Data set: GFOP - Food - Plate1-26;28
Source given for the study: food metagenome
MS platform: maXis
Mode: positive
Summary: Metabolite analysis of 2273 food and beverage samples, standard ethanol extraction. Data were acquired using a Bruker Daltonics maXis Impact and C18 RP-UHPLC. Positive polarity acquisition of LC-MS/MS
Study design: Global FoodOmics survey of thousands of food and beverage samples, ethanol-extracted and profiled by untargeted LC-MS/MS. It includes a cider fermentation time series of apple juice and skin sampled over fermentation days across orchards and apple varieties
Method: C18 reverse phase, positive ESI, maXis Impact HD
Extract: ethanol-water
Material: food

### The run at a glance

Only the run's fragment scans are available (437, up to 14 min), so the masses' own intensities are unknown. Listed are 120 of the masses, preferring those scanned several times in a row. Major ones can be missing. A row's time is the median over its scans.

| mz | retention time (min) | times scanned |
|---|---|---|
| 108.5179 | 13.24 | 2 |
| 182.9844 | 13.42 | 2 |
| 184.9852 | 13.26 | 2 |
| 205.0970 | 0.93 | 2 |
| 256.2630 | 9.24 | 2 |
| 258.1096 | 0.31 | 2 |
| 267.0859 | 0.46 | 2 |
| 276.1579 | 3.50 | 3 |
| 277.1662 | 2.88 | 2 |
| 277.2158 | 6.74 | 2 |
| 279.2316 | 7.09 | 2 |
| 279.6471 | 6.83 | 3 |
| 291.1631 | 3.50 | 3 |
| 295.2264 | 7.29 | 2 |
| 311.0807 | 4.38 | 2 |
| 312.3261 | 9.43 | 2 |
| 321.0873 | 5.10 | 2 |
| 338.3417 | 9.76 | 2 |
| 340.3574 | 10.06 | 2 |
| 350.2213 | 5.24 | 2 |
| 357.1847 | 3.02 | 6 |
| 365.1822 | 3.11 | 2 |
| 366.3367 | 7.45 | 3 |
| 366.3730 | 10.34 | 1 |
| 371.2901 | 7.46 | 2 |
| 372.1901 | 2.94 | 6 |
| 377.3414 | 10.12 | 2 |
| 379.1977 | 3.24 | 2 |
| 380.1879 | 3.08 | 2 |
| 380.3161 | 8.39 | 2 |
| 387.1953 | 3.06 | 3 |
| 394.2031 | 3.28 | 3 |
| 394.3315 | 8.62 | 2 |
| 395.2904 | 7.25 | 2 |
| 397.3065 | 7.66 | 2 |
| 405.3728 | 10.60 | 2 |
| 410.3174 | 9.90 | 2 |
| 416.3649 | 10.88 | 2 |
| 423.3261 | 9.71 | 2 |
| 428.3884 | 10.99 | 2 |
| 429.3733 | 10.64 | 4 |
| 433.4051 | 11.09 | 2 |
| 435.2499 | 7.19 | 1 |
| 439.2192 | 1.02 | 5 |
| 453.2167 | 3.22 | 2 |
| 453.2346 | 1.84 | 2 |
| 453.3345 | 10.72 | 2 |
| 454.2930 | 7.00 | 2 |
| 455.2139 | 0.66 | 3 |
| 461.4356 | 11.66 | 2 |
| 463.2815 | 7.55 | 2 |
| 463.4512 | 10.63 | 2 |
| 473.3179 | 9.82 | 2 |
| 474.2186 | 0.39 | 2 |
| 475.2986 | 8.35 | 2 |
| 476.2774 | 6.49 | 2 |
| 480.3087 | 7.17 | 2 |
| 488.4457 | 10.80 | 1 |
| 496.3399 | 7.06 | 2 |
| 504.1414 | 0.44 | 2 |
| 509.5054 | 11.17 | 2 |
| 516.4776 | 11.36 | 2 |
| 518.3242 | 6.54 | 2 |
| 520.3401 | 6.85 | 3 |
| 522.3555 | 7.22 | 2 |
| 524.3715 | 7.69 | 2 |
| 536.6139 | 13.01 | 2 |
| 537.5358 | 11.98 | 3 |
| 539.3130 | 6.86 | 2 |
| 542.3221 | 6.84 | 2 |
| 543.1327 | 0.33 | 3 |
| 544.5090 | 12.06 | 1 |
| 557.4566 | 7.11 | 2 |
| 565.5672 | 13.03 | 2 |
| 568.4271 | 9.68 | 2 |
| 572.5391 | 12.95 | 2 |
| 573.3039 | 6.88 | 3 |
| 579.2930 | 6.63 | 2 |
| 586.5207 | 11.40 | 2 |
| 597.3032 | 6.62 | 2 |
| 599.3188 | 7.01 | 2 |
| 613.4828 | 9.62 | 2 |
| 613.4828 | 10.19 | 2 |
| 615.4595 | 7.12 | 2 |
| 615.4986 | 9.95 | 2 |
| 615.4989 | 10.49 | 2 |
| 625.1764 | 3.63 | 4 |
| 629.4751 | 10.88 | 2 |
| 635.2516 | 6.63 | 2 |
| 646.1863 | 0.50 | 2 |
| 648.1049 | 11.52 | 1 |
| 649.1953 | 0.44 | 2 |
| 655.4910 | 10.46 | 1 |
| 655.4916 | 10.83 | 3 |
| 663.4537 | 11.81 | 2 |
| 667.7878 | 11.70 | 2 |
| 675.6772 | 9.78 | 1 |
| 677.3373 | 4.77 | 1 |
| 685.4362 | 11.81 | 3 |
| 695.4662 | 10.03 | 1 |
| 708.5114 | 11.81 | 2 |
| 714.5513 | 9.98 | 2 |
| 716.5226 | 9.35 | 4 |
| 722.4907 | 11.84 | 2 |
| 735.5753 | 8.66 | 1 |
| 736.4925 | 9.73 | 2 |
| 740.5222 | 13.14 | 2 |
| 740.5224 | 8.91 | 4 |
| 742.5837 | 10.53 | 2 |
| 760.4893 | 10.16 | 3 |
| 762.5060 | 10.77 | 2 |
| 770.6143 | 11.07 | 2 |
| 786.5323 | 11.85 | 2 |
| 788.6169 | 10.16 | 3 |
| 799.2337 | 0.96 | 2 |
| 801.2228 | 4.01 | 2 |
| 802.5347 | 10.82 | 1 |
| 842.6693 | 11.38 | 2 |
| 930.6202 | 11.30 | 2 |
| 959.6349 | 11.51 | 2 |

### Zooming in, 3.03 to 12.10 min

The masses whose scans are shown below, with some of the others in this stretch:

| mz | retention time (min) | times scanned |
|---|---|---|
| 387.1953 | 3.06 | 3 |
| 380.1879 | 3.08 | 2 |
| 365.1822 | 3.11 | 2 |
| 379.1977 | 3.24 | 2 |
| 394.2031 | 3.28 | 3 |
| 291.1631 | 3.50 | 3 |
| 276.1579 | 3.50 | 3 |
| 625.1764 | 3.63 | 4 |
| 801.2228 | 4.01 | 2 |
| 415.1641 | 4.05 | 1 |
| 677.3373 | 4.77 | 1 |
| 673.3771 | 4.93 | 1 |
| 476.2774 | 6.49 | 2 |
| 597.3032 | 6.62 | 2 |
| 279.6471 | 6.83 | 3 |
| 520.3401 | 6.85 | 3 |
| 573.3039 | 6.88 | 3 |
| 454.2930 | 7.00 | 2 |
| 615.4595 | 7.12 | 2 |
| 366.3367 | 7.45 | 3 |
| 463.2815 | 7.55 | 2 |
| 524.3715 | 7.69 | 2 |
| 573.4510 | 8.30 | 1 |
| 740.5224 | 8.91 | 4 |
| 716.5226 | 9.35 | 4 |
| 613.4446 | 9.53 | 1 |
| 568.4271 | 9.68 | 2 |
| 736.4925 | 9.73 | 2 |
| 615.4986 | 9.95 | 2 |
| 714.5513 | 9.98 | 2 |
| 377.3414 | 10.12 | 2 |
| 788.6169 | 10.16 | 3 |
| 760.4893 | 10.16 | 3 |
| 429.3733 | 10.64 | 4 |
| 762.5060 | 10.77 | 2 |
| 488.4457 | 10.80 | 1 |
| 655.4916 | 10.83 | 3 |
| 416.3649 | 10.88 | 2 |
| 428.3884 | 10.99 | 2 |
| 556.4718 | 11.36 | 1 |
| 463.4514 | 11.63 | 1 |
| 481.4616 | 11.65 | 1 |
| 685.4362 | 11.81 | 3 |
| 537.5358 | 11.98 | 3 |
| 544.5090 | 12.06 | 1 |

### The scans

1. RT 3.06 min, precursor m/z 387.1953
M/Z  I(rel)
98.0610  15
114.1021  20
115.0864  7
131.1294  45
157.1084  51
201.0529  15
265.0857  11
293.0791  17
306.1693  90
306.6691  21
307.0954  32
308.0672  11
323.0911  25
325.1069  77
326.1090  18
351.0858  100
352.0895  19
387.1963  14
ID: Fragments with one fitting formula: 157.1084 C6H13N4O+, 131.1294 C5H15N4+, 115.0864 C5H11N2O+, 114.1021 C5H12N3+. No confident formula. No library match.

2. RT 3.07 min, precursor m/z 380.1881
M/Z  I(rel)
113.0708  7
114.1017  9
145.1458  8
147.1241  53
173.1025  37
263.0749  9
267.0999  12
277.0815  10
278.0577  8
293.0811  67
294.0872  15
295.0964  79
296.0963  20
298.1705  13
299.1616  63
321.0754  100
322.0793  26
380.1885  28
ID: Fragments with one fitting formula: 173.1025 C6H13N4O2+, 147.1241 C5H15N4O+, 113.0708 C5H9N2O+. No confident formula. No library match.

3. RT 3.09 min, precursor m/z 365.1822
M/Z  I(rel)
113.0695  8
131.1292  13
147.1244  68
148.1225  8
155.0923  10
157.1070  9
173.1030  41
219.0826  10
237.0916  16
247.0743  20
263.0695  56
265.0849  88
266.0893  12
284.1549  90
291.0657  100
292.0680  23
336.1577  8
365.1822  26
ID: Fragments with one fitting formula: 173.1030 C6H13N4O2+, 155.0923 C6H11N4O+, 147.1244 C5H15N4O+, 131.1292 C5H15N4+. No confident formula. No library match.

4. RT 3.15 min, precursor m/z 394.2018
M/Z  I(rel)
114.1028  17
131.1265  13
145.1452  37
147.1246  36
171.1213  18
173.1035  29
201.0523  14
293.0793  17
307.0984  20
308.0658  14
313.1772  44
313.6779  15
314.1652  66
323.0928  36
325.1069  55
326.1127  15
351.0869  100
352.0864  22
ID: Fragments with one fitting formula: 147.1246 C5H15N4O+, 145.1452 C6H17N4+. No confident formula. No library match.

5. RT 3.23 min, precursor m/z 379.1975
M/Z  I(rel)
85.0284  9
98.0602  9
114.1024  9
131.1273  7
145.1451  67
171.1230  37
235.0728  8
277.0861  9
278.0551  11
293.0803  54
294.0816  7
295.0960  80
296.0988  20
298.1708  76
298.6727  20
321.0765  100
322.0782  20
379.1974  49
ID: Ion formula C18H27N4O5+; adduct and structure open. A better scan would help confirm this. Much of the strong signal is not assigned to this ion.

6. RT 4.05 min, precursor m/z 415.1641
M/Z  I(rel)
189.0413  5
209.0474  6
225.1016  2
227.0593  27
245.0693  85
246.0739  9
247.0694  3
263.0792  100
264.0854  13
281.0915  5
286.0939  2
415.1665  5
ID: Ranked ion formulas (unconfirmed): C17H27N4O6S+ 0.08. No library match.

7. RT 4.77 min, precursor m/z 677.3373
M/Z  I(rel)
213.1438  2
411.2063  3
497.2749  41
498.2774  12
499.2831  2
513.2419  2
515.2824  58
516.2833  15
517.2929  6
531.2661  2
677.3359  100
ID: Precursor loses C6H10O5 to 515.2824, C6H12O6 to 497.2749. No confident formula. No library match.

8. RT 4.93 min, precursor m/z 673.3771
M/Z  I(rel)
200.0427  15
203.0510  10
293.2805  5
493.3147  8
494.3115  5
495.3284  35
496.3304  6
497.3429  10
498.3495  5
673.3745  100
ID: Ion formula probably C36H56NaO10+. The selected precursor is its M+2 isotope peak.

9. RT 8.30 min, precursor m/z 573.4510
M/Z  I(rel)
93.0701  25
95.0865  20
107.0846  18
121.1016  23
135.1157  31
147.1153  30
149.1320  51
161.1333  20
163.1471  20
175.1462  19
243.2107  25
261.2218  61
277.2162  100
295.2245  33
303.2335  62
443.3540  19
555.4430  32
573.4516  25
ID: Ion formula probably C34H62NaO5+. The call may need more than this one scan.
Peaks:
  573.4516 = C34H62NaO5+ (precursor)
  295.2245 = C16H32NaO3+
  277.2162 = C18H29O2+
  261.2218 = C18H29O+
  243.2107 = C18H27+
  163.1471 = C12H19+
  161.1333 = C12H17+
  149.1320 = C11H17+
  121.1016 = C9H13+
  107.0846 = C8H11+
  95.0865 = C7H11+
  93.0701 = C7H9+

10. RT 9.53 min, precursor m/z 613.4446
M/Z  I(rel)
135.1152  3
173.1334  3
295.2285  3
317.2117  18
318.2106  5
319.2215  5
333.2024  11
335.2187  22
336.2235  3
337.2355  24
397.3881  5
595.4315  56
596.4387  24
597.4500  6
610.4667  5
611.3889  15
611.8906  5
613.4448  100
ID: Likely formula C36H62O6 ([M+Na]+, ion C36H62NaO6+).
Peaks:
  613.4448 = C36H62NaO6+ (precursor)
  596.4387 = C36H61NaO5+•
  595.4315 = C36H60NaO5+
  337.2355 = C18H34NaO4+
  335.2187 = C18H32NaO4+
  333.2024 = C18H30NaO4+
  317.2117 = C20H29O3+
  173.1334 = C13H17+

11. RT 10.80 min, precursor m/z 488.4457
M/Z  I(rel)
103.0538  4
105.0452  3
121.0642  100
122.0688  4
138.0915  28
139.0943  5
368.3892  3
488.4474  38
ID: [M+H]+ of C32H57NO2; a weak lead is N-Tetracosanoyltyramine, CCCCCCCCCCCCCCCCCCCCCCCC(=O)NCCc1ccc(O)cc1 or something close to it. Class: Phenols.
Peaks:
  488.4474 = C32H58NO2+ (precursor)
  138.0915 = C8H12NO+
  121.0642 = C8H9O+

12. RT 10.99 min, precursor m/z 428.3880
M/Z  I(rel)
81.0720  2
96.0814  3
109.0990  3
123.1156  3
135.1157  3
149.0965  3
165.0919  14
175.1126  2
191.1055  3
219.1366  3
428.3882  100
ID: Fragments with one fitting formula: 149.0965 C10H13O+, 96.0814 C6H10N+. No confident formula. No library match.

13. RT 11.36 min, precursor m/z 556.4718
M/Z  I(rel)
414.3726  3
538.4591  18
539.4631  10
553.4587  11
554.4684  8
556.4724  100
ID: Ion formula probably C36H62NO3+.

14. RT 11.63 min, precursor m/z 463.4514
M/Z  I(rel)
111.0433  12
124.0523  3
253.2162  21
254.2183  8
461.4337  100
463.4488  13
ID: Ion formula C31H59O2+; adduct and structure open. Another ion of the same compound would help confirm this.

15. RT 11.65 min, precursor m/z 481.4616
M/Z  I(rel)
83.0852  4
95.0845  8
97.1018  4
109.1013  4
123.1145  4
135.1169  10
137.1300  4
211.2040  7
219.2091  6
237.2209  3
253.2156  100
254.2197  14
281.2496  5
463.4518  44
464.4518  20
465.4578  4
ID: Likely formula C31H60O3 ([M+H]+, ion C31H61O3+). Class: Fatty Acyls.
Peaks:
  463.4518 = C31H59O2+
  253.2156 = C16H29O2+
  135.1169 = C10H15+
Ranked candidates for C31H60O3 [M+H]+:
  0.08 25-hydroxyhentriacontane-14,16-dione, CCCCCCCCCCCCCC(=O)CC(=O)CCCCCCCCC(O)CCCCCC
  0.03 CCCCCCCCCCCCCC(=O)CC(=O)CCCCCCCCCCCC(O)CCC (in silico)
  0.89 other

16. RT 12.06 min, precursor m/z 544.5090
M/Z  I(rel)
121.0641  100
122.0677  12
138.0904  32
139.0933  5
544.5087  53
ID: Ion formula probably C36H66NO2+. Another ion of the same compound would help confirm this.
Peaks:
  544.5087 = C36H66NO2+ (precursor)
  138.0904 = C8H12NO+
  121.0641 = C8H9O+

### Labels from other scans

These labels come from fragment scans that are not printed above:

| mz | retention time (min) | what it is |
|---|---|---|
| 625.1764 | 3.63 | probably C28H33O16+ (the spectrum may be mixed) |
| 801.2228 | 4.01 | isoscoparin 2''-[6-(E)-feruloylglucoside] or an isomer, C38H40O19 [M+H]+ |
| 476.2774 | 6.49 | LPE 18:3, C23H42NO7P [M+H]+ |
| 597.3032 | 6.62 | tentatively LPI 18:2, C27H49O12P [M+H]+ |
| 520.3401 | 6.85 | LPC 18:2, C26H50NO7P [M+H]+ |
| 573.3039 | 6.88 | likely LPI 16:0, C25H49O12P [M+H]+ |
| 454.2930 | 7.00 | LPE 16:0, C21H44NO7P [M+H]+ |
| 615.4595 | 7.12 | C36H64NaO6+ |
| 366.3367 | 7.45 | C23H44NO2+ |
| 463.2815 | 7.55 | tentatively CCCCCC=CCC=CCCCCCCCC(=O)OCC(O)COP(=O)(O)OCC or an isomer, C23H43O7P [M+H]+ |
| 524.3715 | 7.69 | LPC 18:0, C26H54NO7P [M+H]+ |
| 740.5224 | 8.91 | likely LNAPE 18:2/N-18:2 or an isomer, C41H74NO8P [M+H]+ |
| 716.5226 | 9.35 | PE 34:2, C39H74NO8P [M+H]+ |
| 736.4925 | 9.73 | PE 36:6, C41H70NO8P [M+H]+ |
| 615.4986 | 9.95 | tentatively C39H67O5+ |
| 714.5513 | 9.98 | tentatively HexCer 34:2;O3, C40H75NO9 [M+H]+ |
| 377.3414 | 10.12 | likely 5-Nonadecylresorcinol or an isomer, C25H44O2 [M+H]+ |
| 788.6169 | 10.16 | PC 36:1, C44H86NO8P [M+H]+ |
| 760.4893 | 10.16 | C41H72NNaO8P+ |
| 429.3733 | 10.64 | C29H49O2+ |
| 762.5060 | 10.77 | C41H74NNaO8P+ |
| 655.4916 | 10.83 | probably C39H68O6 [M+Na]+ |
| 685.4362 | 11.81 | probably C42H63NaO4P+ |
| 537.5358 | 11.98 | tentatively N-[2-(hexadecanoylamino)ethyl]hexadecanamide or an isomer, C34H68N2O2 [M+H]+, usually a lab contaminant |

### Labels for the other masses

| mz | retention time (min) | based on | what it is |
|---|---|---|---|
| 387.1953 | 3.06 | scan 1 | not assigned |
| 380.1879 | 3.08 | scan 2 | not assigned |
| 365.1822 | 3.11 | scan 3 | not assigned |
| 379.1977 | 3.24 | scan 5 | probably C18H27N4O5+ (the spectrum may be mixed) |
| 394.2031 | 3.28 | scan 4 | not assigned |
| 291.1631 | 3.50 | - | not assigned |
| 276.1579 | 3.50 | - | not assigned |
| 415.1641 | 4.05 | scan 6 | not assigned |
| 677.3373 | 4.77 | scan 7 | not assigned |
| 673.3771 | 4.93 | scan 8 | perhaps an isotope peak of C36H56NaO10+ |
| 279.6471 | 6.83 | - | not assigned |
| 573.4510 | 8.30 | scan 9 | tentatively C34H62NaO5+ |
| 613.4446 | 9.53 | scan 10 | probably C36H62O6 [M+Na]+ |
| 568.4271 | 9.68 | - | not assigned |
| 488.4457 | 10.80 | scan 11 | tentatively N-Tetracosanoyltyramine or an isomer, C32H57NO2 [M+H]+ |
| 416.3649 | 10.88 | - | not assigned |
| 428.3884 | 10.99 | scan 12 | not assigned |
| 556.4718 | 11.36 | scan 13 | tentatively C36H62NO3+ |
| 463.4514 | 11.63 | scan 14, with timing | probably [M+H-H2O]+ of the molecule that gives 481.4616 (C31H60O3) |
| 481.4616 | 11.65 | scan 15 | probably C31H60O3 [M+H]+ |
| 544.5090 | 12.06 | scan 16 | tentatively C36H66NO2+ |

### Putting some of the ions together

- At 11.65 min, 2 masses probably come from one molecule, C31H60O3: 481.4616 [M+H]+ and 463.4514 [M+H-H2O]+.